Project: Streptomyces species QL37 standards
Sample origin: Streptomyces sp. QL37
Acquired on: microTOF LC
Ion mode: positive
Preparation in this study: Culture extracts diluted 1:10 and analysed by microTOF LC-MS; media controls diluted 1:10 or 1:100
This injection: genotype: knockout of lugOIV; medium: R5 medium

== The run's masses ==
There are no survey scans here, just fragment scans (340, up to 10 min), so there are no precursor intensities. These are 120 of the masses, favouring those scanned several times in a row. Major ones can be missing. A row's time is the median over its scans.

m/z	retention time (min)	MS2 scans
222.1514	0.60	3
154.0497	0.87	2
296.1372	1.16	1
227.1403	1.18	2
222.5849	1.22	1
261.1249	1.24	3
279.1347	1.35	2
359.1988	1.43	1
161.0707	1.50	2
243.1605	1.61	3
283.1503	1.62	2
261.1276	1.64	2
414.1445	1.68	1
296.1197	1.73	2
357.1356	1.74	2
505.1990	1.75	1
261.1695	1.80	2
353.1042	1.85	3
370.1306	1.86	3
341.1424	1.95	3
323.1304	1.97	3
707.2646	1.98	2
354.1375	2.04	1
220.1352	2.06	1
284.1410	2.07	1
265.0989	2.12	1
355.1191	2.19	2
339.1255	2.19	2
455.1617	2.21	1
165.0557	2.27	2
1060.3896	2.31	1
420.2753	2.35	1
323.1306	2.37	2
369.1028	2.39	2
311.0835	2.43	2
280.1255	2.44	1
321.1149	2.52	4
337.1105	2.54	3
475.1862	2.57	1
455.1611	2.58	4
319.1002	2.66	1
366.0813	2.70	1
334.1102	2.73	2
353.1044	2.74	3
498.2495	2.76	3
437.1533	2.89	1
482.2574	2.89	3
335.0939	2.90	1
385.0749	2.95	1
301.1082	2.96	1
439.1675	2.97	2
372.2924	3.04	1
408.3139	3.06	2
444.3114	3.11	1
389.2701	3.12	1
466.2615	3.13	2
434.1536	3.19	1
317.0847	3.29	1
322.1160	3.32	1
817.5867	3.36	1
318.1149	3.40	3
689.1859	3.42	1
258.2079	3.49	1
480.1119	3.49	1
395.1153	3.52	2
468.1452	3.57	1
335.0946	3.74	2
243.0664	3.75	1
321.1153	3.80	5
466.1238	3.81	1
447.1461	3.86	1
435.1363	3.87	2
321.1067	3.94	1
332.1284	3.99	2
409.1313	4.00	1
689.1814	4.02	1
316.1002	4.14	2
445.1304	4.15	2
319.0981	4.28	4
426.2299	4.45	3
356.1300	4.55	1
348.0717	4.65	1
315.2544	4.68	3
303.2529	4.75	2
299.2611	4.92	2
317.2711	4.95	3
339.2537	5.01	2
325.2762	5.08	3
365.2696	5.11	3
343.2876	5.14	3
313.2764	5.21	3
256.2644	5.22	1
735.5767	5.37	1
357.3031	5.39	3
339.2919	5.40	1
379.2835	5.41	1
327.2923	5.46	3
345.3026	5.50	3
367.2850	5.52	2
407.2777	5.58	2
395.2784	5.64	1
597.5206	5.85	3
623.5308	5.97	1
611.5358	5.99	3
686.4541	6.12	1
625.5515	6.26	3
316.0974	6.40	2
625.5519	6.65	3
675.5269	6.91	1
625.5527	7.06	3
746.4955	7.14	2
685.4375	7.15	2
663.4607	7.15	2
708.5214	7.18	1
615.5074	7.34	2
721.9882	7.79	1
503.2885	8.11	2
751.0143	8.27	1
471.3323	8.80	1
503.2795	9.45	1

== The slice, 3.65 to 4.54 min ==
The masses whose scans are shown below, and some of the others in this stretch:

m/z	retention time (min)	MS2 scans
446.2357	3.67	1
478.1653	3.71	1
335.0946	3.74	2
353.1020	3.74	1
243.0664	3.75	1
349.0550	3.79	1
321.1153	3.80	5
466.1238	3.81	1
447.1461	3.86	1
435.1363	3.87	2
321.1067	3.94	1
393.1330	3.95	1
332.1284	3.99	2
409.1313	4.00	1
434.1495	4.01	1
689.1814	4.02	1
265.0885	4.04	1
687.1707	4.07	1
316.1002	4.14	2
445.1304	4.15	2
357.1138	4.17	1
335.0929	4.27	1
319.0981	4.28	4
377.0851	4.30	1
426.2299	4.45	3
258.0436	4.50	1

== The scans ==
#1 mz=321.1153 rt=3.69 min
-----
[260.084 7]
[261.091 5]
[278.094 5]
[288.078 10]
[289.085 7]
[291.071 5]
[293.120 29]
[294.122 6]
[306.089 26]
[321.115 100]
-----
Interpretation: Best ion formula, uncertain: C20H17O4+.
Annotated peaks:
261.091: C18H13O2+ (C2H4O2 lost)
289.085: C19H13O3+ (CH4O lost)
293.120: C19H17O3+ (CO lost)
321.115: C20H17O4+ (precursor)

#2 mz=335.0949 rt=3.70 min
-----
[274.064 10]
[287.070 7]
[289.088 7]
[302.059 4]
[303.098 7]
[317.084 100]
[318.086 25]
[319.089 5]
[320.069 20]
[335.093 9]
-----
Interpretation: Likely iron adduct ion: FeC16H23O4+.

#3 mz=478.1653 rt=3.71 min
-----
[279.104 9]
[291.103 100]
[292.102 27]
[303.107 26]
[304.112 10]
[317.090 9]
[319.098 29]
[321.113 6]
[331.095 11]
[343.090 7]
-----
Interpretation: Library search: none. Tentative formulas, best first: C18H28N3O12+, score 0.16.

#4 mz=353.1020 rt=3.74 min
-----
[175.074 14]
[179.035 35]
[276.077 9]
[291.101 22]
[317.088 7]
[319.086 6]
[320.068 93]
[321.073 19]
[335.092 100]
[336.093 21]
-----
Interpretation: Best ion formula, uncertain: C20H17O6+. This ion alone may not settle the call.
Annotated peaks:
175.074: C11H11O2+
179.035: C9H7O4+
291.101: C19H15O3+ (CH2O3 lost)
335.092: C20H15O5+ (H2O lost)

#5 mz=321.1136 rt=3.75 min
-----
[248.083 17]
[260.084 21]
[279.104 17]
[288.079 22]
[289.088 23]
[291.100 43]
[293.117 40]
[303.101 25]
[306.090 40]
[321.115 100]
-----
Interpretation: C20H17O4+; most likely C20H16O4 as [M+H]+. No structure assigned.
Annotated peaks:
279.104: C18H15O3+ (C2H2O lost)
289.088: C19H13O3+ (CH4O lost)
291.100: C19H15O3+ (CH2O lost)
293.117: C19H17O3+ (CO lost)
303.101: C20H15O3+ (H2O lost)
321.115: C20H17O4+ (precursor)

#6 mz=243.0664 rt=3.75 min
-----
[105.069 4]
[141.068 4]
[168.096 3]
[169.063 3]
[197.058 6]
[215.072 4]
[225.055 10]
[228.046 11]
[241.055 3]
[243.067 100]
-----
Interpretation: C14H11O4+; most likely C14H10O4 as [M+H]+. No structure assigned.

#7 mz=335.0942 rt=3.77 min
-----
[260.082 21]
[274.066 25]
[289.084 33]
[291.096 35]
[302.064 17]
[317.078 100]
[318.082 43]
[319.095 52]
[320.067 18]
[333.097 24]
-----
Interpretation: Best ion formula, uncertain: C20H15O5+.

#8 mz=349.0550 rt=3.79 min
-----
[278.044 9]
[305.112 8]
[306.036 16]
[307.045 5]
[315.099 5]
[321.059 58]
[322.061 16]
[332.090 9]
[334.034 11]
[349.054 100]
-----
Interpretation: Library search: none. Tentative formulas, best first: C10H14N4O8P+, score 0.35. Neutral losses: CO to 321.059.

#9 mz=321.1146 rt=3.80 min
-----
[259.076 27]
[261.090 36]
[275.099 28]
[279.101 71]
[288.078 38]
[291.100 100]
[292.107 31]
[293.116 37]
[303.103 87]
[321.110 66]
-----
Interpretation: C20H17O4+; most likely C20H16O4 as [M+H]+. No structure assigned.
Annotated peaks:
259.076: C18H11O2+ (C2H6O2 lost)
261.090: C18H13O2+ (C2H4O2 lost)
279.101: C18H15O3+ (C2H2O lost)
291.100: C19H15O3+ (CH2O lost)
293.116: C19H17O3+ (CO lost)
303.103: C20H15O3+ (H2O lost)
321.110: C20H17O4+ (precursor)

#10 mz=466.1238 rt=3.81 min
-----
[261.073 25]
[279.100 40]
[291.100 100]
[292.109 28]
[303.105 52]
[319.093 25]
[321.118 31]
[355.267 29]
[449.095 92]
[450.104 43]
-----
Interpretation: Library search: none. Tentative formulas, best first: C16H25N3O11P+, score 0.29; C27H20N3O3S+, score 0.15. Neutral losses: NH3 to 449.095.

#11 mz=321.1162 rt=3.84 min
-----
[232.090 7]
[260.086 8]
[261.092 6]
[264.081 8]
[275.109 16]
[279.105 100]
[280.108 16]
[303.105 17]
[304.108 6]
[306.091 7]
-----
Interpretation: Best ion formula, uncertain: C20H17O4+. Some main peaks are unassigned, so the spectrum may be mixed.

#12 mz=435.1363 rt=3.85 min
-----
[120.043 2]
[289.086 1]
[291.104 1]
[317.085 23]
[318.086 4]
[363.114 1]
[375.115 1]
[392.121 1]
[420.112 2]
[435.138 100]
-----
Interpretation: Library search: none. Tentative formulas, best first: C27H19N2O4+, score 0.34.

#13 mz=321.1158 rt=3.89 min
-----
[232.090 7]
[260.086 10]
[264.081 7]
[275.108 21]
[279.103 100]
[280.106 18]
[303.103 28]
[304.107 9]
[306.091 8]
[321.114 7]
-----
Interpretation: Best ion formula, uncertain: C20H17O4+.
Annotated peaks:
275.108: C19H15O2+ (CH2O2 lost)
279.103: C18H15O3+ (C2H2O lost)
303.103: C20H15O3+ (H2O lost)
321.114: C20H17O4+ (precursor)

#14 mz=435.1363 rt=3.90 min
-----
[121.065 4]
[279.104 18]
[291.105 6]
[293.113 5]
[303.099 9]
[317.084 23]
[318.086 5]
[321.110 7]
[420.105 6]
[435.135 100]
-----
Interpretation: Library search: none. Tentative formulas, best first: C19H23N4O6S+, score 0.41.

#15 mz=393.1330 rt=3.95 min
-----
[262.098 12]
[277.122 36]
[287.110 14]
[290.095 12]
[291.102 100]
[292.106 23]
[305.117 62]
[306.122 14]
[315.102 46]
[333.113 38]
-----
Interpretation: Best ion formula, uncertain: C23H21O6+.
Annotated peaks:
277.122: C19H17O2+
287.110: C20H15O2+
291.102: C19H15O3+
305.117: C20H17O3+ (C3H4O3 lost)
315.102: C21H15O3+ (C2H6O3 lost)
333.113: C21H17O4+ (C2H4O2 lost)

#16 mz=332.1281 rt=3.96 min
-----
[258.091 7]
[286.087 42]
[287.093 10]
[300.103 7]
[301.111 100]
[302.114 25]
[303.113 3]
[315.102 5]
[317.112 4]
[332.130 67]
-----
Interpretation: Likely iron adduct ion: FeC14H28O5+.

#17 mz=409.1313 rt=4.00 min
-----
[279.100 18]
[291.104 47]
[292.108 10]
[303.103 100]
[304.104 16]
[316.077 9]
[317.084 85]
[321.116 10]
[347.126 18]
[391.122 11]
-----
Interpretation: Best ion formula, uncertain: C23H21O7+. This scan alone may not settle the call.
Annotated peaks:
279.100: C18H15O3+
291.104: C19H15O3+
303.103: C20H15O3+
317.084: C20H13O4+ (C3H8O3 lost)
347.126: C22H19O4+ (CH2O3 lost)
391.122: C23H19O6+ (H2O lost)

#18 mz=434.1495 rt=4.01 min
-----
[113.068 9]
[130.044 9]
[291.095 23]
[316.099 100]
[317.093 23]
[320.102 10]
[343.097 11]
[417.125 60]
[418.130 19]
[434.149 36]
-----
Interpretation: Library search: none. Tentative formulas, best first: C20H25N3O6P+, score 0.45; C21H25ClN3O5+, score 0.25; C25H21N3NaO3+, score 0.12.

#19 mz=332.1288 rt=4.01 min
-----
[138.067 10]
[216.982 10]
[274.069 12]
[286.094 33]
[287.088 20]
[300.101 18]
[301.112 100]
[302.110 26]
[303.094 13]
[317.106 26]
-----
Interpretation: Likely iron adduct ion: FeC14H28O5+.

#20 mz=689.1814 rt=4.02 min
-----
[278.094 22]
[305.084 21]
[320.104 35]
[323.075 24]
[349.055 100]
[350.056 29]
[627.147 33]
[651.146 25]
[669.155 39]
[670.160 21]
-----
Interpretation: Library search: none. Tentative formulas, best first: C25H37O22+, score 0.14.

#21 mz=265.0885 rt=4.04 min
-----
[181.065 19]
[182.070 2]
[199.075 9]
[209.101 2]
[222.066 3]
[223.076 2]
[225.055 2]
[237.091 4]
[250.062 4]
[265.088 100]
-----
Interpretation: Likely calcium adduct ion: CaC11H17N2O3+.

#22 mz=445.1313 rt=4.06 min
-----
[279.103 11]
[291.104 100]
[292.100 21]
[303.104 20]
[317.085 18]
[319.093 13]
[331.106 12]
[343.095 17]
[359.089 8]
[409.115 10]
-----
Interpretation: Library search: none. Tentative formulas, best first: C18H25N2O9S+, score 0.20.

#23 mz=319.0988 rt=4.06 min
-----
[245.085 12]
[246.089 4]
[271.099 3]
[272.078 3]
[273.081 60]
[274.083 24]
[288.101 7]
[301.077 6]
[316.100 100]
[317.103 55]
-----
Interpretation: Best ion formula, uncertain: C20H15O4+. This scan alone may not settle the call. Some main peaks are unassigned, so the spectrum may be mixed.

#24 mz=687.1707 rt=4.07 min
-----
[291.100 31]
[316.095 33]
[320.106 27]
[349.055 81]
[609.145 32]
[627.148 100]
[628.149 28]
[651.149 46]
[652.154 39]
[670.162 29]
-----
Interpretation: C40H31O9S+; most likely C40H30O9S as [M+H]+. No structure assigned. This scan alone may not settle the call.
Annotated peaks:
291.100: C19H15O3+
627.148: C38H27O7S+ (C2H4O2 lost)
651.149: C40H27O7S+ (2 H2O lost)

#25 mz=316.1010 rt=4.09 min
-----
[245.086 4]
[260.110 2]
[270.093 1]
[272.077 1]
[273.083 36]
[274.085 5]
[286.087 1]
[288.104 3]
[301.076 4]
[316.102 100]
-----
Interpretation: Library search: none. Tentative formulas, best first: C17H15FNO4+, score 0.51. If right, neutral C17H14FNO4, [M+H]+. Assuming C17H15FNO4+: assigned product ions: 288.104 C16H15FNO3+, 260.110 C15H15FNO2+.

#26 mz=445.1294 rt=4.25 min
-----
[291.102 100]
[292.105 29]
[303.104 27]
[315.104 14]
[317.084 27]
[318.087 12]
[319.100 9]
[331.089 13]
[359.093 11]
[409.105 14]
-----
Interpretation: Best ion formula, uncertain: C24H22NaO7+. This ion alone may not settle the call.
Annotated peaks:
303.104: C20H15O3+
315.104: C21H15O3+
317.084: C20H13O4+
319.100: C20H15O4+

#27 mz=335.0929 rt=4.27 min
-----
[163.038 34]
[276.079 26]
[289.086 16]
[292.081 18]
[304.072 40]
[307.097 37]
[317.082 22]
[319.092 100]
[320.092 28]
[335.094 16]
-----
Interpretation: Best ion formula, uncertain: C20H15O5+.
Possible structures for C20H14O5 [M+H]+ (probability):
0.08 Isosalvipuberulin, Cc1c2c(cc3c1C(c1ccoc1)OC3=O)C1=C(CC=C2)C(=O)OC1
0.03 Dugesin B, Cc1c2c(cc3c1C(c1ccoc1)OC3=O)C1=C(C=CC2)C(=O)OC1
0.89 other
Annotated peaks:
163.038: C9H7O3+
289.086: C19H13O3+ (CH2O2 lost)
307.097: C19H15O4+ (CO lost)
317.082: C20H13O4+ (H2O lost)
335.094: C20H15O5+ (precursor)

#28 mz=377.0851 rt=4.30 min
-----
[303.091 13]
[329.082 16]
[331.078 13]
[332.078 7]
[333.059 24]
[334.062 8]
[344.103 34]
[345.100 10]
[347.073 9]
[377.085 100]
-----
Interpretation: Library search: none. Tentative formulas, best first: C14H21N2O6S2+, score 0.17. Neutral losses: CH2O to 347.073, CH2O2 to 331.078, CH4S to 329.082.

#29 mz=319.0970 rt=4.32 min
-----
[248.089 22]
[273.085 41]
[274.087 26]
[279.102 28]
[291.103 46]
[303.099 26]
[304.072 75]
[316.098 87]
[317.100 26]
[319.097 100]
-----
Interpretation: Ion formula C20H15O4+; adduct and structure open. This scan alone may not settle the call.

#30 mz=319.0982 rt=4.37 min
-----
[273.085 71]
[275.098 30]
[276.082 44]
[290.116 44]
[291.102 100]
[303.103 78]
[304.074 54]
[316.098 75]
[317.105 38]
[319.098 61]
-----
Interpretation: Best ion formula, uncertain: C20H15O4+. Some main peaks are unassigned, so the spectrum may be mixed.

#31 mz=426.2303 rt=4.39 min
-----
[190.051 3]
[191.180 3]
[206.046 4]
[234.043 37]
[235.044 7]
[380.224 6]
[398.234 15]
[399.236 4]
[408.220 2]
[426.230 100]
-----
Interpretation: Best ion formula, uncertain: C25H32NO5+.

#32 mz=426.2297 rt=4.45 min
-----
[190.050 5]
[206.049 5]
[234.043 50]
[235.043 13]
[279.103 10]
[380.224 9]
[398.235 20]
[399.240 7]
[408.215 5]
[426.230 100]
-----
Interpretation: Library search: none. No formula scored well. Neutral losses: H2O to 408.215, CO to 398.235, CH2O2 to 380.224.

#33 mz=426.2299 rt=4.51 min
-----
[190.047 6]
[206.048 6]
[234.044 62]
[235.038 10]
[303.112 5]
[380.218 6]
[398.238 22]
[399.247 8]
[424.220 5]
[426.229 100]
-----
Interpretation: Best ion formula, uncertain: C25H32NO5+. This scan alone may not settle the call.
Annotated peaks:
380.218: C24H30NO3+ (CH2O2 lost)
426.229: C25H32NO5+ (precursor)

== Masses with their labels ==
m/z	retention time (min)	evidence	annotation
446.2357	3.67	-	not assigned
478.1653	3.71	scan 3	not assigned
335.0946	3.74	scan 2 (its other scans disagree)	probably an iron adduct ion
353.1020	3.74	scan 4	tentatively C20H17O6+
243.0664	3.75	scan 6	probably C14H10O4 [M+H]+
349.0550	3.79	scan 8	not assigned
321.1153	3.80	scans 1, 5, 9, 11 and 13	probably C20H16O4 [M+H]+
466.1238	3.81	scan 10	not assigned
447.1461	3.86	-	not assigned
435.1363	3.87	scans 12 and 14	not assigned
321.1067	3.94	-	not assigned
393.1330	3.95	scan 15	tentatively C23H21O6+
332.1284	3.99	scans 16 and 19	probably an iron adduct ion
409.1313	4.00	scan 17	tentatively C23H21O7+
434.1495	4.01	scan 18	not assigned
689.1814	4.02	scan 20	not assigned
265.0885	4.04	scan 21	probably a calcium adduct ion
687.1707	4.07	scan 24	probably C40H30O9S [M+H]+
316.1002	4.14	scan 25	not assigned
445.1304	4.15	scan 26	tentatively C24H22NaO7+
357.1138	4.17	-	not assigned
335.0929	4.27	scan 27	tentatively C20H15O5+
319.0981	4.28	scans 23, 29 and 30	tentatively C20H15O4+ (the spectrum may be mixed)
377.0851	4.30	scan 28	not assigned
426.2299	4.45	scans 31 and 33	tentatively C25H32NO5+
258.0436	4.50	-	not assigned